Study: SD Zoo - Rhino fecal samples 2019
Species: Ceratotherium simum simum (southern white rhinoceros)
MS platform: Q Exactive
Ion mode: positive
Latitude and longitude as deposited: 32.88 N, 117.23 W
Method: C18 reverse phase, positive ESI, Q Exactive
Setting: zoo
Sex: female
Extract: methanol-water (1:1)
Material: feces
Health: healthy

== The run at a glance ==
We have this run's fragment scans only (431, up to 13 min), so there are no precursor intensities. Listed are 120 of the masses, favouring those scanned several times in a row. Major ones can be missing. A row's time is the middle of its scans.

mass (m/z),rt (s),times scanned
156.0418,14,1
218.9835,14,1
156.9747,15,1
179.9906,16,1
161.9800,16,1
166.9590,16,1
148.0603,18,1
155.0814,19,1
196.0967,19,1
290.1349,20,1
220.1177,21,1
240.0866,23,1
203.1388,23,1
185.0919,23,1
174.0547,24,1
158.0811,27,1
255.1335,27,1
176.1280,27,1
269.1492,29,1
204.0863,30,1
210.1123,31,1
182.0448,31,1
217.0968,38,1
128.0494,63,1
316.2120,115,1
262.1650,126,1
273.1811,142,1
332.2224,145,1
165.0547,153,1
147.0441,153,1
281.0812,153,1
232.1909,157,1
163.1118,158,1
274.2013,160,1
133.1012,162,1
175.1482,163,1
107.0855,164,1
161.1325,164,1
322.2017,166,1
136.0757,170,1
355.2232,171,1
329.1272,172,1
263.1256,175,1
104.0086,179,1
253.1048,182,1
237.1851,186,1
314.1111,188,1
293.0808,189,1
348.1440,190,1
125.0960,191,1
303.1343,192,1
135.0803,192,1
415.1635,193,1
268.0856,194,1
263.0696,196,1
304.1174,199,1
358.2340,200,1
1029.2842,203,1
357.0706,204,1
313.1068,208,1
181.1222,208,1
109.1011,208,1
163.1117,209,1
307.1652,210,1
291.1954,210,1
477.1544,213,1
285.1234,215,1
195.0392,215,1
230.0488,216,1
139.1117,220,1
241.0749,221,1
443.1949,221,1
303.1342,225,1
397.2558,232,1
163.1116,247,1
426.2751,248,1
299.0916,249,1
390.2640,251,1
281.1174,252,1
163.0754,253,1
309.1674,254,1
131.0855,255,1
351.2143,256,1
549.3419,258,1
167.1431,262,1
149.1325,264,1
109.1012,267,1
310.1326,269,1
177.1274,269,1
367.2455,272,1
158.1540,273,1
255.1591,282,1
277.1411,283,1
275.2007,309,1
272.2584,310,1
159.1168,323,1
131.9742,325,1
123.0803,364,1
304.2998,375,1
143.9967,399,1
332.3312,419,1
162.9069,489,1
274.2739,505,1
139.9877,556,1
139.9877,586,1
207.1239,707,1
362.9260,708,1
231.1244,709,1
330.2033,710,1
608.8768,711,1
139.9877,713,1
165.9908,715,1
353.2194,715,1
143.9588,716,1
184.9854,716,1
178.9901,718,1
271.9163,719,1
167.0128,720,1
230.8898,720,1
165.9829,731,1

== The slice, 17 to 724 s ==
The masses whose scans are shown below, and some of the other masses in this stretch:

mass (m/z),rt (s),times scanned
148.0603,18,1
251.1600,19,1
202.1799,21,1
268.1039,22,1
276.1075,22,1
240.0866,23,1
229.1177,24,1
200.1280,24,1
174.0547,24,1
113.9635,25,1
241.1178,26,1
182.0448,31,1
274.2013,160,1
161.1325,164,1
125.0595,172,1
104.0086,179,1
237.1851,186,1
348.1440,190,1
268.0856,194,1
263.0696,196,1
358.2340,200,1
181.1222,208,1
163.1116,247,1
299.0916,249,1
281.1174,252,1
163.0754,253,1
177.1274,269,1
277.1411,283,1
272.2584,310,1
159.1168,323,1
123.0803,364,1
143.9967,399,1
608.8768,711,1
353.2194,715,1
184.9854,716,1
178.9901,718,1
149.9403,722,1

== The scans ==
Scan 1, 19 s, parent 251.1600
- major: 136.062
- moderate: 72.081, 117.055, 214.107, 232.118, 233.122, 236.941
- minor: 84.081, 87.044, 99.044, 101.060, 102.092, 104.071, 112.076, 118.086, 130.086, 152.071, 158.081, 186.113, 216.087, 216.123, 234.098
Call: Ion formula C10H23N2O5+; adduct and structure open. Another ion of the same compound would help confirm this.

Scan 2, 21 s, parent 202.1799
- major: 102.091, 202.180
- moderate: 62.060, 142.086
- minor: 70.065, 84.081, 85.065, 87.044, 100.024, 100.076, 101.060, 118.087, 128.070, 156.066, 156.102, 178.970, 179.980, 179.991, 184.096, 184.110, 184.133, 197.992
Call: [M+H]+ of C11H23NO2; a weak lead is 4-Hydroxy-1-(2-hydroxyethyl)-2,2,6,6-tetramethylpiperidine, CC1(C)CC(O)CC(C)(C)N1CCO or something close to it. Estimated probability 0.68.
Assigned peaks: m/z 202.180 precursor; m/z 118.087 C5H12NO2+ (C6H12 lost); m/z 102.091 C5H12NO+; m/z 101.060 C5H9O2+; m/z 100.076 C5H10NO+; m/z 87.044 C4H7O2+; m/z 85.065 C5H9O+; m/z 84.081 C5H10N+; m/z 70.065 C4H8N+; m/z 62.060 C2H8NO+
Candidates for C11H23NO2 [M+H]+, with the chance of each: 0.42 4-Hydroxy-1-(2-hydroxyethyl)-2,2,6,6-tetramethylpiperidine, CC1(C)CC(O)CC(C)(C)N1CCO; 0.07 1-(2-hydroxyethyl)-2,2,5,5-tetramethylpiperidin-4-ol, CC1(C)CN(CCO)C(C)(C)CC1O; 0.03 2,2-diethyl-1-hydroxy-6,6-dimethylpiperidin-4-ol, CCC1(CC)CC(O)CC(C)(C)N1O; 0.03 1-hydroxy-2,2,6-trimethyl-6-propylpiperidin-4-ol, CCCC1(C)CC(O)CC(C)(C)N1O; 0.45 none of these

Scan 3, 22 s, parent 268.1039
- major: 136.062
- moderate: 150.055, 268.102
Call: Likely Adenosine, Nc1ncnc2c1ncn2C1OC(CO)C(O)C1O (C10H13N5O4, [M+H]+). Estimated probability 0.76. Likely class: Purine nucleosides.
Assigned peaks: m/z 268.102 precursor; m/z 150.055 C8H8NO2+; m/z 136.062 C5H6N5+ protonated adenine
Candidates for C10H13N5O4 [M+H]+, with the chance of each: 0.76 Adenosine, Nc1ncnc2c1ncn2C1OC(CO)C(O)C1O; 0.24 none of these

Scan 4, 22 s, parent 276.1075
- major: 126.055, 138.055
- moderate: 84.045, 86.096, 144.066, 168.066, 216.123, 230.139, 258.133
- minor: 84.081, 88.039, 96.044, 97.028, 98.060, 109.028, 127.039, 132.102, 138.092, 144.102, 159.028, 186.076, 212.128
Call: Likely N-Acetylmuramic Acid, CC(=O)NC1C(O)OC(CO)C(O)C1OC(C)C(=O)O (C11H19NO8, [M+H-H2O]+). Estimated probability 0.70. Likely class: Organooxygen compounds.
Assigned peaks: m/z 186.076 C8H12NO4+ (C3H6O3 lost); m/z 168.066 C8H10NO3+; m/z 144.102 C7H14NO2+; m/z 144.066 C6H10NO3+; m/z 138.092 C8H12NO+; m/z 138.055 C7H8NO2+; m/z 132.102 C6H14NO2+; m/z 127.039 C6H7O3+; m/z 126.055 C6H8NO2+; m/z 109.028 C6H5O2+; m/z 98.060 C5H8NO+; m/z 97.028 C5H5O2+; m/z 96.044 C5H6NO+; m/z 88.039 C3H6NO2+; m/z 86.096 C5H12N+; m/z 84.081 C5H10N+; m/z 84.045 C4H6NO+
Candidates, with the chance of each: 0.70 N-Acetylmuramic Acid, CC(=O)NC1C(O)OC(CO)C(O)C1OC(C)C(=O)O as [M+H-H2O]+; 0.17 CC(O)=NC1C2OCC(O2)C(O)C1OC(C)C(=O)O as [M+H]+; 0.13 none of these

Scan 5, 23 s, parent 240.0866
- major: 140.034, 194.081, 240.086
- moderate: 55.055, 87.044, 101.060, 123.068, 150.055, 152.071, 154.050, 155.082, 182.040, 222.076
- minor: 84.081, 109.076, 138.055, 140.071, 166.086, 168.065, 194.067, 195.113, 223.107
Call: Likely formula C11H13NO5 ([M+H]+, ion C11H14NO5+). Estimated probability 0.81.
Assigned peaks: m/z 240.086 precursor; m/z 222.076 C11H12NO4+ (H2O lost); m/z 194.081 C10H12NO3+ (CH2O2 lost); m/z 168.065 C8H10NO3+ (C3H4O2 lost); m/z 166.086 C9H12NO2+ (C2H2O3 lost); m/z 154.050 C7H8NO3+ (C4H6O2 lost); m/z 152.071 C8H10NO2+ (C3H4O3 lost); m/z 150.055 C8H8NO2+ (C3H6O3 lost); m/z 140.071 C7H10NO2+; m/z 140.034 C6H6NO3+; m/z 138.055 C7H8NO2+; m/z 123.068 C7H9NO+•; m/z 101.060 C5H9O2+; m/z 87.044 C4H7O2+; m/z 84.081 C5H10N+; m/z 55.055 C4H7+

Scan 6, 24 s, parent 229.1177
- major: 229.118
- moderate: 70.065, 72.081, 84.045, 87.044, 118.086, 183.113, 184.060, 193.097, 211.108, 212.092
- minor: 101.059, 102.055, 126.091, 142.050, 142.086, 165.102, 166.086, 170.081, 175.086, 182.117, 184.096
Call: Likely formula C10H16N2O4 ([M+H]+, ion C10H17N2O4+). Estimated probability 0.84. Likely class: Carboxylic acids and derivatives.
Assigned peaks: m/z 229.118 precursor; m/z 212.092 C10H14NO4+ (NH3 lost); m/z 211.108 C10H15N2O3+ (H2O lost); m/z 193.097 C10H13N2O2+ (2 H2O lost); m/z 184.096 C9H14NO3+ (CH3NO lost); m/z 184.060 C8H10NO4+ (C2H7N lost); m/z 183.113 C9H15N2O2+ (CH2O2 lost); m/z 175.086 C10H11N2O+ (3 H2O lost); m/z 170.081 C8H12NO3+ (C2H5NO lost); m/z 166.086 C9H12NO2+ (CH5NO2 lost); m/z 165.102 C9H13N2O+ (CH2O2 + H2O lost); m/z 142.086 C7H12NO2+ (C3H5NO2 lost); m/z 142.050 C6H8NO3+ (C4H9NO lost); m/z 126.091 C7H12NO+; m/z 118.086 C5H12NO2+; m/z 102.055 C4H8NO2+; m/z 101.059 C5H9O2+; m/z 87.044 C4H7O2+; m/z 84.045 C4H6NO+; m/z 72.081 C4H10N+; m/z 70.065 C4H8N+

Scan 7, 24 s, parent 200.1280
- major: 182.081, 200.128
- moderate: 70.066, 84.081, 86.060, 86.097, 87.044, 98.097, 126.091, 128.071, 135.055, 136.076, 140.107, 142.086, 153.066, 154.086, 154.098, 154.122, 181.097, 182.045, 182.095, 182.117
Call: Likely formula C10H17NO3 ([M+H]+, ion C10H18NO3+). Estimated probability 0.75.
Assigned peaks: m/z 200.128 precursor; m/z 182.117 C10H16NO2+ (H2O lost); m/z 182.095 C10H14O3+•; m/z 154.122 C9H16NO+ (CH2O2 lost); m/z 154.086 C8H12NO2+ (C2H6O lost); m/z 142.086 C7H12NO2+ (C3H6O lost); m/z 140.107 C8H14NO+ (C2H4O2 lost); m/z 136.076 C8H10NO+; m/z 128.071 C6H10NO2+ (C4H8O lost); m/z 126.091 C7H12NO+ (C3H6O2 lost); m/z 98.097 C6H12N+; m/z 87.044 C4H7O2+; m/z 86.097 C5H12N+; m/z 86.060 C4H8NO+; m/z 84.081 C5H10N+; m/z 70.066 C4H8N+

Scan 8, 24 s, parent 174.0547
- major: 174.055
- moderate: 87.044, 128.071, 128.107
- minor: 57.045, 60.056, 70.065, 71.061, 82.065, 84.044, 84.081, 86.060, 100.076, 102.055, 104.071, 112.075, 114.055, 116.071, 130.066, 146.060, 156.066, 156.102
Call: Likely formula C10H7NO2 ([M+H]+, ion C10H8NO2+).

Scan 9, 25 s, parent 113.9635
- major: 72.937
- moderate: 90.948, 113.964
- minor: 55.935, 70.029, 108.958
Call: Probably not a sample metabolite as such: iron adduct ion, FeC2H4NO+. Estimated probability 0.97.

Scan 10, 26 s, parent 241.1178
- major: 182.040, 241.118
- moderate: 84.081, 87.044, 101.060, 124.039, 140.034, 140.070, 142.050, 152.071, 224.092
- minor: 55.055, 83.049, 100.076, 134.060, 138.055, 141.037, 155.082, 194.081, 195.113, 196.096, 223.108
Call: Ion formula C11H17N2O4+; adduct and structure open. Estimated probability 0.91.
Assigned peaks: m/z 241.118 precursor; m/z 224.092 C11H14NO4+ (NH3 lost); m/z 223.108 C11H15N2O3+ (H2O lost); m/z 195.113 C10H15N2O2+ (CH2O2 lost); m/z 194.081 C10H12NO3+ (CH5NO lost); m/z 155.082 C7H11N2O2+ (C4H6O2 lost); m/z 152.071 C8H10NO2+ (C3H7NO2 lost); m/z 142.050 C6H8NO3+ (C5H9NO lost); m/z 140.070 C7H10NO2+; m/z 140.034 C6H6NO3+; m/z 138.055 C7H8NO2+; m/z 134.060 C8H8NO+; m/z 124.039 C6H6NO2+; m/z 101.060 C5H9O2+; m/z 100.076 C5H10NO+; m/z 87.044 C4H7O2+; m/z 84.081 C5H10N+; m/z 83.049 C5H7O+; m/z 55.055 C4H7+

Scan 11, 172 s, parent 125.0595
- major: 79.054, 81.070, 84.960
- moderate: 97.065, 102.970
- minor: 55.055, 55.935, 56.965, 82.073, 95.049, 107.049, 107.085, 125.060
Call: Tentative composition C7H9O2+. Estimated probability 0.51.
Assigned peaks: m/z 125.060 precursor; m/z 107.049 C7H7O+ (H2O lost); m/z 97.065 C6H9O+ (CO lost); m/z 95.049 C6H7O+ (CH2O lost); m/z 81.070 C6H9+ (CO2 lost); m/z 79.054 C6H7+ (CH2O2 lost); m/z 55.055 C4H7+ (C3H2O2 lost)

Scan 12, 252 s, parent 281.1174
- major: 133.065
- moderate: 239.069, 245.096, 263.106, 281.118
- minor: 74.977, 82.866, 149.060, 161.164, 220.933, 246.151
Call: Ion formula C18H17O3+; adduct and structure open. Estimated probability 0.98. Likely class: Furanoid lignans.
Assigned peaks: m/z 281.118 precursor; m/z 263.106 C18H15O2+ (H2O lost); m/z 245.096 C18H13O+ (2 H2O lost); m/z 239.069 C15H11O3+ (C3H6 lost); m/z 149.060 C9H9O2+; m/z 133.065 C9H9O+

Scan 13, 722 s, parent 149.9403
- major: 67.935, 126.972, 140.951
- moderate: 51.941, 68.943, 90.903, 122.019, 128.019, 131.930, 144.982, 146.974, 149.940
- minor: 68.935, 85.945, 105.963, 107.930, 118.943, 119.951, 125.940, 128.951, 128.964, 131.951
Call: Reads as inorganic or metal-containing ion. Estimated probability 0.80.

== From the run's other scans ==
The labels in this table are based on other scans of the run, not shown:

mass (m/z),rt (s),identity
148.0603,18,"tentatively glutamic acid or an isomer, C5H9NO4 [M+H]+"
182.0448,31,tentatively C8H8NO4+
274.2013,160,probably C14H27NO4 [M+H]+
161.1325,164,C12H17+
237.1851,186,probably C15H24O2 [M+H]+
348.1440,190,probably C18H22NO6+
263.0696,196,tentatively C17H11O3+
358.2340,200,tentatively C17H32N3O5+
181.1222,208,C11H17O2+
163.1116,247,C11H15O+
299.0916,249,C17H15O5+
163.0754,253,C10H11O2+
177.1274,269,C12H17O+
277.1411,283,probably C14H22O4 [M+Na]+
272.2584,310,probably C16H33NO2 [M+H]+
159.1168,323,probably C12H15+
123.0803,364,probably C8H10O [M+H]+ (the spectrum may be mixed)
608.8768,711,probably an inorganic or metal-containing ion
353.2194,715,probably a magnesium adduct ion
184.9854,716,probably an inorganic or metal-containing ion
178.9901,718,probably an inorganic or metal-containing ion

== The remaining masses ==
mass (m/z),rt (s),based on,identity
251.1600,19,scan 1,probably C10H23N2O5+
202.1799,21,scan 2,"tentatively 4-Hydroxy-1-(2-hydroxyethyl)-2,2,6,6-tetramethylpiperidine or an isomer, C11H23NO2 [M+H]+, usually a lab contaminant"
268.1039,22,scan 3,"likely Adenosine, C10H13N5O4 [M+H]+"
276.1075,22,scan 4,"likely N-Acetylmuramic Acid, C11H19NO8 [M+H-H2O]+"
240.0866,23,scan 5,probably C11H13NO5 [M+H]+
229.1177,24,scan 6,probably C10H16N2O4 [M+H]+
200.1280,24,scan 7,probably C10H17NO3 [M+H]+
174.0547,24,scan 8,probably C10H7NO2 [M+H]+
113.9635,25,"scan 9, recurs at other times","probably an iron adduct ion (perhaps background, or a peak's tail)"
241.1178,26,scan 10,C11H17N2O4+
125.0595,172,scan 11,tentatively C7H9O2+
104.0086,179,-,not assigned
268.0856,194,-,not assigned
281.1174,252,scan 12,C18H17O3+
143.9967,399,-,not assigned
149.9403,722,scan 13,probably an inorganic or metal-containing ion